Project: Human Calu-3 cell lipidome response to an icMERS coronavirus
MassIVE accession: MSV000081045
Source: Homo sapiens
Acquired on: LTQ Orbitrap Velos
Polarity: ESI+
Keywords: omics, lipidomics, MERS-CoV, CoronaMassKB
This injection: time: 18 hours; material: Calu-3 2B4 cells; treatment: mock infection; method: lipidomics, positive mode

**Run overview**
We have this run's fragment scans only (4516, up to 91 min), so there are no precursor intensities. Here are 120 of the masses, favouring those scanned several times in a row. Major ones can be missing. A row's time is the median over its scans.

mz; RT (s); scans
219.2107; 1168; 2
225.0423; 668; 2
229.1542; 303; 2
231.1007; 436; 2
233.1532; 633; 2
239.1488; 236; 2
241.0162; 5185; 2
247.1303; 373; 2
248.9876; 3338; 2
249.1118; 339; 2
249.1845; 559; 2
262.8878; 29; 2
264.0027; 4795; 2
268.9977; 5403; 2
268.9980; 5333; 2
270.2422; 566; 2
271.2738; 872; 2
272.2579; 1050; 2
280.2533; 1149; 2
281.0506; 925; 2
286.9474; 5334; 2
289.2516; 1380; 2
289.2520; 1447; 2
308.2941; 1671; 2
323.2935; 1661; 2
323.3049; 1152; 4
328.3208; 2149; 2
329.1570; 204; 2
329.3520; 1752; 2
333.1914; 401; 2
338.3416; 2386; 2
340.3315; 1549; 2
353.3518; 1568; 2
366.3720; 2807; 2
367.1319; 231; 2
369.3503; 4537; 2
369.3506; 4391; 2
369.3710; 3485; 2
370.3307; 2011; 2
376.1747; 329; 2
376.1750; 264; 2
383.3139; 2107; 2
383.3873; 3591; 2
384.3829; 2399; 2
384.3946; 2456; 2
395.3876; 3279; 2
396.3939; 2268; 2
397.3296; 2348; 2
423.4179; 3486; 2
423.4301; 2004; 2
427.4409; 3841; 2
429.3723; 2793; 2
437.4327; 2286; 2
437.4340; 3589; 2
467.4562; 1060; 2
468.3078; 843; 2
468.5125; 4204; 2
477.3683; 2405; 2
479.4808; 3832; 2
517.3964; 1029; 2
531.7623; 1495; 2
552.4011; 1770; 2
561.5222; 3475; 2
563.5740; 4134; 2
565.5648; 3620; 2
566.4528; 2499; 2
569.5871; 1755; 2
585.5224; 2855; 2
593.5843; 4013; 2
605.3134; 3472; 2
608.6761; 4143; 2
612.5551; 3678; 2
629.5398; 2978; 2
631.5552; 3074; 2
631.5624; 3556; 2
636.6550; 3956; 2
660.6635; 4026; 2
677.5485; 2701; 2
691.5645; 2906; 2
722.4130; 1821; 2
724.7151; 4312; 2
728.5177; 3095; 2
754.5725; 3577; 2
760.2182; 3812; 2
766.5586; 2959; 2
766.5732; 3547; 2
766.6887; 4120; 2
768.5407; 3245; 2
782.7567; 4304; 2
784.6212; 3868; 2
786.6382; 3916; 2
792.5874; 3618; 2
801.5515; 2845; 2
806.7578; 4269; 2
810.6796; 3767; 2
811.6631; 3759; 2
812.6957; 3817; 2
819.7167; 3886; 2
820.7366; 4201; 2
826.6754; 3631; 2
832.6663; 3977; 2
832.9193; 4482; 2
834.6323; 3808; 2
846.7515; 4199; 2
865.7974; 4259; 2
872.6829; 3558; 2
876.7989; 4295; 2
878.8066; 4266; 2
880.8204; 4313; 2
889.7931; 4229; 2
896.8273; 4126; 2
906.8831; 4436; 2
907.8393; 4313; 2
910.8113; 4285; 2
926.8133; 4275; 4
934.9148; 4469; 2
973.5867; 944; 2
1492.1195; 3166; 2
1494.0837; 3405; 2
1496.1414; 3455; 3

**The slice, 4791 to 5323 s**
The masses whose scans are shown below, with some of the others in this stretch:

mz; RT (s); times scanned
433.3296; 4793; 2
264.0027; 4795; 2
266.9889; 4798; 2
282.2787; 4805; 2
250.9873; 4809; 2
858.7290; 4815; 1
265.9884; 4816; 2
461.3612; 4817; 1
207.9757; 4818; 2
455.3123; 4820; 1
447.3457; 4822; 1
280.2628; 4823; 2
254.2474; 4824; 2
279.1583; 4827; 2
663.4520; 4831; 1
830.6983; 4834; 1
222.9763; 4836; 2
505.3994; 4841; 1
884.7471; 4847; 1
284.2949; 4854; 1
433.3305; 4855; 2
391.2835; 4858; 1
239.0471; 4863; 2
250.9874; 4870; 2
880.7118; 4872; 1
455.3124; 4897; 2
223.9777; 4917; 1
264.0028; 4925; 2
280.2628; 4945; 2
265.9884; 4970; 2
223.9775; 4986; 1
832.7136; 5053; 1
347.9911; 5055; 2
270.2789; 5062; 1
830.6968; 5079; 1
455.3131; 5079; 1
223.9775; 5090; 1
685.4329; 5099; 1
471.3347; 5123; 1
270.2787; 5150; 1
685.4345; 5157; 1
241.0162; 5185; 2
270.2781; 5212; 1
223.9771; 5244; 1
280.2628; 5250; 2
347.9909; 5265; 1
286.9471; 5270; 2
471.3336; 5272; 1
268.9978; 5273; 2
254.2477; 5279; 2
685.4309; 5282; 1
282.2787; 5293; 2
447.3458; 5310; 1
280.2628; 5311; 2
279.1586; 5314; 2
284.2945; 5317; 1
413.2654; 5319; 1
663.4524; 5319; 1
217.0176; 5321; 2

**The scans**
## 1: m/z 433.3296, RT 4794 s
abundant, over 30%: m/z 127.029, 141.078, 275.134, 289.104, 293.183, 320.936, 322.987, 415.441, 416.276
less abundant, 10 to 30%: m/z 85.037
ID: Tentative composition C27H45O4+. This scan alone may not settle the call. Some main peaks are unassigned, so the spectrum may be mixed.

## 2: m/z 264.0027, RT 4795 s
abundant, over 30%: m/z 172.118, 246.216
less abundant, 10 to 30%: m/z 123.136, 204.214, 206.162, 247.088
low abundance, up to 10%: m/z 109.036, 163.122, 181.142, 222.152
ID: Tentative composition C4H12NO8P2+.

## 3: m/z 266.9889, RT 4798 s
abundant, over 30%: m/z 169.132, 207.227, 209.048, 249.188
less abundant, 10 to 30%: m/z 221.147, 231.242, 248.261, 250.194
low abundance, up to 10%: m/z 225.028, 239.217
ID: Likely inorganic or metal-containing ion. This scan alone may not settle the call.

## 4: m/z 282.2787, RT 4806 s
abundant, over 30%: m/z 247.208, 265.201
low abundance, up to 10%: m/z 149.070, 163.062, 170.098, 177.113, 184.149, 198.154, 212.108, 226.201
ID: The ion is C18H36NO+. This scan alone may not settle the call. Some main peaks are unassigned, so the spectrum may be mixed.

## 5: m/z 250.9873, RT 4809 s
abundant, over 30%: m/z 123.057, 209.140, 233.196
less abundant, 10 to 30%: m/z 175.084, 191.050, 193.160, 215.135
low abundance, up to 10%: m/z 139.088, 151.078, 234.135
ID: Likely inorganic or metal-containing ion. This scan alone may not settle the call.

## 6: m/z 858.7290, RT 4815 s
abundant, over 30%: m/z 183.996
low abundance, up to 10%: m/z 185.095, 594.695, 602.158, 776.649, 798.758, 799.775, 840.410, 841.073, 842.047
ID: Tentative composition C50H101NO7P+. This ion alone may not settle the call.

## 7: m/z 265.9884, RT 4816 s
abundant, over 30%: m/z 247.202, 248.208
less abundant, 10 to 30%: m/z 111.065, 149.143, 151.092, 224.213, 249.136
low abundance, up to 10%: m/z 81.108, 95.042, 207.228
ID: Likely inorganic or metal-containing ion. This scan alone may not settle the call.

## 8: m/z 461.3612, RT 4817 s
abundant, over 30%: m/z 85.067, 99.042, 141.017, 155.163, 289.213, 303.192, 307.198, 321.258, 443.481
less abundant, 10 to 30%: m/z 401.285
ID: Tentative composition C29H49O4+. Some main peaks are unassigned, so the spectrum may be mixed.

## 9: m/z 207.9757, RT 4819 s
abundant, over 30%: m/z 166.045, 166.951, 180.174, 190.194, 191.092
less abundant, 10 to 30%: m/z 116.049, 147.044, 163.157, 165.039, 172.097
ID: No formula scored well. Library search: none.

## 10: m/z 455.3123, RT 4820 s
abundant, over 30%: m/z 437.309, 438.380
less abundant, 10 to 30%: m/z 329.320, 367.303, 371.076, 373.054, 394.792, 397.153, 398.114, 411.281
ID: Tentative composition C27H44NaO4+. This ion alone may not settle the call.

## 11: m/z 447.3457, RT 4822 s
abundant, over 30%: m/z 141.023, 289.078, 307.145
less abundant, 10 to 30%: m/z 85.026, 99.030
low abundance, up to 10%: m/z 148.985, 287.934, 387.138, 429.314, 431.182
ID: Tentative composition C28H47O4+. This scan alone may not settle the call. Some main peaks are unassigned, so the spectrum may be mixed.

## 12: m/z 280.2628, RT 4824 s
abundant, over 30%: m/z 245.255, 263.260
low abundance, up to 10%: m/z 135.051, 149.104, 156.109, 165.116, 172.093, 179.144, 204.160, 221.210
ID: Tentative composition C18H34NO+.

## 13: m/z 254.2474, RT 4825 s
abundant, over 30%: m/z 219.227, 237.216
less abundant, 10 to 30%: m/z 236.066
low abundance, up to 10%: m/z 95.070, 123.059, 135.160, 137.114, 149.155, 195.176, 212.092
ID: Tentative composition C16H32NO+. Some main peaks are unassigned, so the spectrum may be mixed.

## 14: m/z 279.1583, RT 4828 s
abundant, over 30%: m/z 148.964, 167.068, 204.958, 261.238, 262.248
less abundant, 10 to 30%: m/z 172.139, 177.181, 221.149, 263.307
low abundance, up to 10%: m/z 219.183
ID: Tentative composition C16H23O4+. Some main peaks are unassigned, so the spectrum may be mixed.

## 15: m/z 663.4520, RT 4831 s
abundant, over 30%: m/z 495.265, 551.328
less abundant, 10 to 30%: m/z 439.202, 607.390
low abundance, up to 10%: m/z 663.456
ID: [M+H]+ of C42H63O4P; best candidate, uncertain: Tris(2,4-di-tert-butylphenyl)phosphate, CC(C)(C)c1ccc(OP(=O)(Oc2ccc(C(C)(C)C)cc2C(C)(C)C)Oc2ccc(C(C)(C)C)cc2C(C)(C)C)c(C(C)(C)C)c1.
Chance of each structure for C42H63O4P [M+H]+: Tris(2,4-di-tert-butylphenyl)phosphate, CC(C)(C)c1ccc(OP(=O)(Oc2ccc(C(C)(C)C)cc2C(C)(C)C)Oc2ccc(C(C)(C)C)cc2C(C)(C)C)c(C(C)(C)C)c1 54% | tris(3,5-ditert-butylphenyl) phosphate, CC(C)(C)c1cc(OP(=O)(Oc2cc(C(C)(C)C)cc(C(C)(C)C)c2)Oc2cc(C(C)(C)C)cc(C(C)(C)C)c2)cc(C(C)(C)C)c1 4% | something else 42%
Peak formulas, by exact mass: 439.202 C26H32O4P+ | 495.265 C30H40O4P+ | 551.328 C34H48O4P+ | 607.390 C38H56O4P+ (loss of C4H8) | 663.456 C42H64O4P+ (precursor)

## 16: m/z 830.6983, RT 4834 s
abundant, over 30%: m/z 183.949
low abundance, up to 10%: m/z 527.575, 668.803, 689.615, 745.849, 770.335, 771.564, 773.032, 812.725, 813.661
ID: The ion is C48H97NO7P+. This scan alone may not settle the call. Some main peaks are unassigned, so the spectrum may be mixed.

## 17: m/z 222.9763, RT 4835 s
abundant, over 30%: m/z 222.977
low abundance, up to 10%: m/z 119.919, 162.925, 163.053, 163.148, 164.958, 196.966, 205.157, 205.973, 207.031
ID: Likely inorganic or metal-containing ion.

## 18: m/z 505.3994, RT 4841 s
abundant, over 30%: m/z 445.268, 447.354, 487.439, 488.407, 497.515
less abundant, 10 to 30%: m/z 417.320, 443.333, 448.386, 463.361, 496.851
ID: Tentative composition C30H53N2O4+. This scan alone may not settle the call.

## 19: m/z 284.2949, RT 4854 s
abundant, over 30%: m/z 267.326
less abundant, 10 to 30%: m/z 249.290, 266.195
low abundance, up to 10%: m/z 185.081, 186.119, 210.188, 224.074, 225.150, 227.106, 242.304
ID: Tentative composition C18H38NO+. This scan alone may not settle the call. Some main peaks are unassigned, so the spectrum may be mixed.

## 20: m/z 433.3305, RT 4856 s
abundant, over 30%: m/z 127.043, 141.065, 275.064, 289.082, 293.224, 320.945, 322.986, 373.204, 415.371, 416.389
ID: Tentative composition C27H45O4+. This scan alone may not settle the call. Some main peaks are unassigned, so the spectrum may be mixed.

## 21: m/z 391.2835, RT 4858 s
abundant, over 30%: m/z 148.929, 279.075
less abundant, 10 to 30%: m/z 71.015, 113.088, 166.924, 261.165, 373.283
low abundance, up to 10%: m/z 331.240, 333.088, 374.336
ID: Tentative composition C24H39O4+. This scan alone may not settle the call. Some main peaks are unassigned, so the spectrum may be mixed.

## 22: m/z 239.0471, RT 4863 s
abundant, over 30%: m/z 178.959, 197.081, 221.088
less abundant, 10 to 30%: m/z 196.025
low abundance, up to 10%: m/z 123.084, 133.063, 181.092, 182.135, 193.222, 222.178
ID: Likely inorganic or metal-containing ion. This scan alone may not settle the call.

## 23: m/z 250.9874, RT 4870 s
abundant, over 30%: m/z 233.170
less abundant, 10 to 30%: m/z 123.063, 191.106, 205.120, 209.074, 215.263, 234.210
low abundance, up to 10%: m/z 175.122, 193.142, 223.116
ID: Likely inorganic or metal-containing ion. This scan alone may not settle the call.

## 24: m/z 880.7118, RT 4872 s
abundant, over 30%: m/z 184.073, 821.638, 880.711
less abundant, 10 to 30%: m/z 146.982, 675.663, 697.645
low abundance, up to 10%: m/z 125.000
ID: Probably PC O-42:1, C50H100NO7P, as [M+Na]+.
Peak formulas, by exact mass: 146.982 C2H5NaO4P+ | 697.645 C45H86NaO3+ | 821.638 C47H91NaO7P+ (loss of C3H9N) | 880.711 C50H100NNaO7P+ (precursor)

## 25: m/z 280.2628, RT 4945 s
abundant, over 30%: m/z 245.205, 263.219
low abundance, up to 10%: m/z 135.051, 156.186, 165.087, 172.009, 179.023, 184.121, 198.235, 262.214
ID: The ion is C18H34NO+. This scan alone may not settle the call. Some main peaks are unassigned, so the spectrum may be mixed.

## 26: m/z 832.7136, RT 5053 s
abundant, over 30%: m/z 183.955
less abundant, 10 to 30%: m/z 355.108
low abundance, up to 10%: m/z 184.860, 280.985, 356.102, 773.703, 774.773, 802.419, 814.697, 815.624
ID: Tentative composition C48H99NO7P+.

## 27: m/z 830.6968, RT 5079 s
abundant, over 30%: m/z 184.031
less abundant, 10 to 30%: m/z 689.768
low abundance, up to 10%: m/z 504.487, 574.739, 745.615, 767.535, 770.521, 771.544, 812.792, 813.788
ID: Tentative composition C48H97NO7P+.

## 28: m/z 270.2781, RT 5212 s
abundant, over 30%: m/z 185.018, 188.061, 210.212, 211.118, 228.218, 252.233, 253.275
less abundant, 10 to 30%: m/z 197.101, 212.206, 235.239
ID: Tentative composition C17H36NO+. This scan alone may not settle the call.

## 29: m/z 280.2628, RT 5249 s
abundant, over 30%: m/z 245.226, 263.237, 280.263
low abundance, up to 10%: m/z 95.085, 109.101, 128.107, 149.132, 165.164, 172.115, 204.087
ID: The ion is C18H34NO+.
Peak formulas, by exact mass: 95.085 C7H11+ | 109.101 C8H13+ | 128.107 C7H14NO+ | 149.132 C11H17+ | 165.164 C12H21+ | 245.226 C18H29+ (loss of H2O + NH3) | 263.237 C18H31O+ (loss of NH3) | 280.263 C18H34NO+ (precursor)

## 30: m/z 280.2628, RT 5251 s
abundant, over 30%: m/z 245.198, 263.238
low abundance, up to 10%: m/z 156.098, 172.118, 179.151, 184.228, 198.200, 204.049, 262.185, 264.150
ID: The ion is C18H34NO+.
Peak formulas, by exact mass: 263.238 C18H31O+ (loss of NH3)

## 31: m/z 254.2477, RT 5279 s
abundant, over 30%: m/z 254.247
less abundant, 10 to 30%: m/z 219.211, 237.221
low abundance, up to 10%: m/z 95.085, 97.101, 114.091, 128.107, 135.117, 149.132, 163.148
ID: Likely formula C16H31NO ([M+H]+, ion C16H32NO+). Class: Fatty Acyls.
Peak formulas, by exact mass: 95.085 C7H11+ | 97.101 C7H13+ | 114.091 C6H12NO+ | 128.107 C7H14NO+ | 135.117 C10H15+ | 219.211 C16H27+ (loss of H2O + NH3) | 237.221 C16H29O+ (loss of NH3) | 254.247 C16H32NO+ (precursor)

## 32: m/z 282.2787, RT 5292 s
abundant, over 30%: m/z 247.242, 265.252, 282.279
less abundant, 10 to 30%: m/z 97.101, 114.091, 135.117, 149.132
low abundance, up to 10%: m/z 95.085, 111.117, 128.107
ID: FA 18:1 amide, C18H35NO, [M+H]+ (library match). Double-bond position and branching are not determined.
Peak formulas, by exact mass: 95.085 C7H11+ | 97.101 C7H13+ | 111.117 C8H15+ | 114.091 C6H12NO+ | 128.107 C7H14NO+ | 135.117 C10H15+ | 149.132 C11H17+ | 247.242 C18H31+ (loss of H2O + NH3) | 265.252 C18H33O+ (loss of NH3) | 282.279 C18H36NO+ (precursor)

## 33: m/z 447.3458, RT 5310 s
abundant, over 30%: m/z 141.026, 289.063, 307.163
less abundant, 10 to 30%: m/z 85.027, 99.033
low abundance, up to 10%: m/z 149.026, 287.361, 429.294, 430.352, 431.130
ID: Tentative composition C28H47O4+. This scan alone may not settle the call. Some main peaks are unassigned, so the spectrum may be mixed.

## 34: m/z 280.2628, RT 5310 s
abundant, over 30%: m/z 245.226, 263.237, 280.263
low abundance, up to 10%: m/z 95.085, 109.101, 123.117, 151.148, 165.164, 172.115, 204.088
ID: The ion is C18H34NO+.
Peak formulas, by exact mass: 95.085 C7H11+ | 109.101 C8H13+ | 123.117 C9H15+ | 151.148 C11H19+ | 165.164 C12H21+ | 245.226 C18H29+ (loss of H2O + NH3) | 263.237 C18H31O+ (loss of NH3) | 280.263 C18H34NO+ (precursor)

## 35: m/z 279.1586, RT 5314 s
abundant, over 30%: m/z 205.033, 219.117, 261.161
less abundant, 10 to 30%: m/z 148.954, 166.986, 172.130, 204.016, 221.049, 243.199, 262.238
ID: The ion is C16H23O4+. This scan alone may not settle the call. Some main peaks are unassigned, so the spectrum may be mixed.

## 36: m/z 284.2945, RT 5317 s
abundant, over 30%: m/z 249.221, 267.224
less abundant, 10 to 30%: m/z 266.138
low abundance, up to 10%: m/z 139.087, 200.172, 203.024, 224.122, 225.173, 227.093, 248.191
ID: Tentative composition C18H38NO+.

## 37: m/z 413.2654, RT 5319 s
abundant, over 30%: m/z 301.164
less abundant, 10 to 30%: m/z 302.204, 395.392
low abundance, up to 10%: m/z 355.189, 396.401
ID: Tentative composition C24H38NaO4+.

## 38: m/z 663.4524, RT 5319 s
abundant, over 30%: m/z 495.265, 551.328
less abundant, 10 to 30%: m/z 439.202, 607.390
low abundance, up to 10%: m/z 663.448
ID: [M+H]+ of C42H63O4P; best candidate, uncertain: Tris(2,4-di-tert-butylphenyl)phosphate, CC(C)(C)c1ccc(OP(=O)(Oc2ccc(C(C)(C)C)cc2C(C)(C)C)Oc2ccc(C(C)(C)C)cc2C(C)(C)C)c(C(C)(C)C)c1. Class: Organic phosphoric acids and derivatives.
Chance of each structure for C42H63O4P [M+H]+: Tris(2,4-di-tert-butylphenyl)phosphate, CC(C)(C)c1ccc(OP(=O)(Oc2ccc(C(C)(C)C)cc2C(C)(C)C)Oc2ccc(C(C)(C)C)cc2C(C)(C)C)c(C(C)(C)C)c1 54% | tris(3,5-ditert-butylphenyl) phosphate, CC(C)(C)c1cc(OP(=O)(Oc2cc(C(C)(C)C)cc(C(C)(C)C)c2)Oc2cc(C(C)(C)C)cc(C(C)(C)C)c2)cc(C(C)(C)C)c1 4% | something else 42%
Peak formulas, by exact mass: 439.202 C26H32O4P+ | 495.265 C30H40O4P+ | 551.328 C34H48O4P+ | 607.390 C38H56O4P+ (loss of C4H8) | 663.448 C42H64O4P+ (precursor)

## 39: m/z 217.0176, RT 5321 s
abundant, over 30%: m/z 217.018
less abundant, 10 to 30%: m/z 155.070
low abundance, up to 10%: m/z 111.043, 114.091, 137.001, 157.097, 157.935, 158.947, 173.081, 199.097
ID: No formula scored well. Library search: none.

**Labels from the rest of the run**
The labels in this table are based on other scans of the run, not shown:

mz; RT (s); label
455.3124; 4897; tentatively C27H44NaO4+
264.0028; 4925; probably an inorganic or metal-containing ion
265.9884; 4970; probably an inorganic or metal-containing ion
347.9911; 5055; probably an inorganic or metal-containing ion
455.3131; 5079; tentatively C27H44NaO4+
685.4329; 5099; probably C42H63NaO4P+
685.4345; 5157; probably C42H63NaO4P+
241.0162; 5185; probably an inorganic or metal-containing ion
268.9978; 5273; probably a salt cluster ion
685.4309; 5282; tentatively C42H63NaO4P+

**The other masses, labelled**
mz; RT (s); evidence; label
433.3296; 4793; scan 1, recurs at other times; tentatively C27H45O4+ (the spectrum may be mixed) (perhaps background, or a peak's tail)
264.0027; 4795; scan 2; tentatively C4H12NO8P2+
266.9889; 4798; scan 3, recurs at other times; probably an inorganic or metal-containing ion (perhaps background, or a peak's tail)
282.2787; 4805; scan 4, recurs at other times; probably C18H36NO+ (the spectrum may be mixed) (perhaps background, or a peak's tail)
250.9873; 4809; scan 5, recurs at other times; probably an inorganic or metal-containing ion (perhaps background, or a peak's tail)
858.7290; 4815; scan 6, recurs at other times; tentatively C50H101NO7P+ (perhaps background, or a peak's tail)
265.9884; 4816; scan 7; probably an inorganic or metal-containing ion
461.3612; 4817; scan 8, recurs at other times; tentatively C29H49O4+ (the spectrum may be mixed) (perhaps background, or a peak's tail)
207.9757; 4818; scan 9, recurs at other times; no label (perhaps background, or a peak's tail)
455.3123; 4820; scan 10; tentatively C27H44NaO4+
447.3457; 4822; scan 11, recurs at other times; tentatively C28H47O4+ (the spectrum may be mixed) (perhaps background, or a peak's tail)
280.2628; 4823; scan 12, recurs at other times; tentatively C18H34NO+ (perhaps background, or a peak's tail)
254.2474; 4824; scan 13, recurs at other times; tentatively C16H32NO+ (the spectrum may be mixed) (perhaps background, or a peak's tail)
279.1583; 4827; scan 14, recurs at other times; tentatively C16H23O4+ (the spectrum may be mixed) (perhaps background, or a peak's tail)
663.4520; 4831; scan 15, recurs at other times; tentatively Tris(2,4-di-tert-butylphenyl)phosphate, C42H63O4P [M+H]+, usually a lab contaminant (perhaps background, or a peak's tail)
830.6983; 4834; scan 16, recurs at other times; probably C48H97NO7P+ (the spectrum may be mixed) (perhaps background, or a peak's tail)
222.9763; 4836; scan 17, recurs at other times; probably an inorganic or metal-containing ion (perhaps background, or a peak's tail)
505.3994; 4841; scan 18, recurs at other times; tentatively C30H53N2O4+ (perhaps background, or a peak's tail)
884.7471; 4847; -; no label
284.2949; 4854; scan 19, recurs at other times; tentatively C18H38NO+ (the spectrum may be mixed) (perhaps background, or a peak's tail)
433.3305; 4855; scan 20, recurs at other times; tentatively C27H45O4+ (the spectrum may be mixed) (perhaps background, or a peak's tail)
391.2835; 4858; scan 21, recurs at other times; tentatively C24H39O4+ (the spectrum may be mixed) (perhaps background, or a peak's tail)
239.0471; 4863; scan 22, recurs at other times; probably an inorganic or metal-containing ion (perhaps background, or a peak's tail)
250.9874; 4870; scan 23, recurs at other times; probably an inorganic or metal-containing ion (perhaps background, or a peak's tail)
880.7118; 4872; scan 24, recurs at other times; likely PC O-42:1, C50H100NO7P [M+Na]+ (perhaps background, or a peak's tail)
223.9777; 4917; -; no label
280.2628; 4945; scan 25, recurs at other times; probably C18H34NO+ (the spectrum may be mixed) (perhaps background, or a peak's tail)
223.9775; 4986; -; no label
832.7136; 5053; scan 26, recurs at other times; tentatively C48H99NO7P+ (perhaps background, or a peak's tail)
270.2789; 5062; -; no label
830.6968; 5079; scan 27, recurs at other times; tentatively C48H97NO7P+ (perhaps background, or a peak's tail)
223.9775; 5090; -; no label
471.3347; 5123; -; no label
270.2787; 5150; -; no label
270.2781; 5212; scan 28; tentatively C17H36NO+
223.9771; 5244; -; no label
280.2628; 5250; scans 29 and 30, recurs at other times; C18H34NO+ (perhaps background, or a peak's tail)
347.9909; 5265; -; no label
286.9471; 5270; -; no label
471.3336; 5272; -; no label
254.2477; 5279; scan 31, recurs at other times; probably C16H31NO [M+H]+ (perhaps background, or a peak's tail)
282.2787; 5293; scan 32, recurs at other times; putatively FA 18:1 amide, C18H35NO [M+H]+, usually a lab contaminant (perhaps background, or a peak's tail)
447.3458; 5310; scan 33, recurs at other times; tentatively C28H47O4+ (the spectrum may be mixed) (perhaps background, or a peak's tail)
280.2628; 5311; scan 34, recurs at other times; C18H34NO+ (perhaps background, or a peak's tail)
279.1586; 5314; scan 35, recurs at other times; probably C16H23O4+ (the spectrum may be mixed) (perhaps background, or a peak's tail)
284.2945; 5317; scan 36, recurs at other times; tentatively C18H38NO+ (perhaps background, or a peak's tail)
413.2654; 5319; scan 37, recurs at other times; tentatively C24H38NaO4+ (perhaps background, or a peak's tail)
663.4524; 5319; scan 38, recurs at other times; tentatively Tris(2,4-di-tert-butylphenyl)phosphate, C42H63O4P [M+H]+, usually a lab contaminant (perhaps background, or a peak's tail)
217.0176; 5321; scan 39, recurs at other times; no label (perhaps background, or a peak's tail)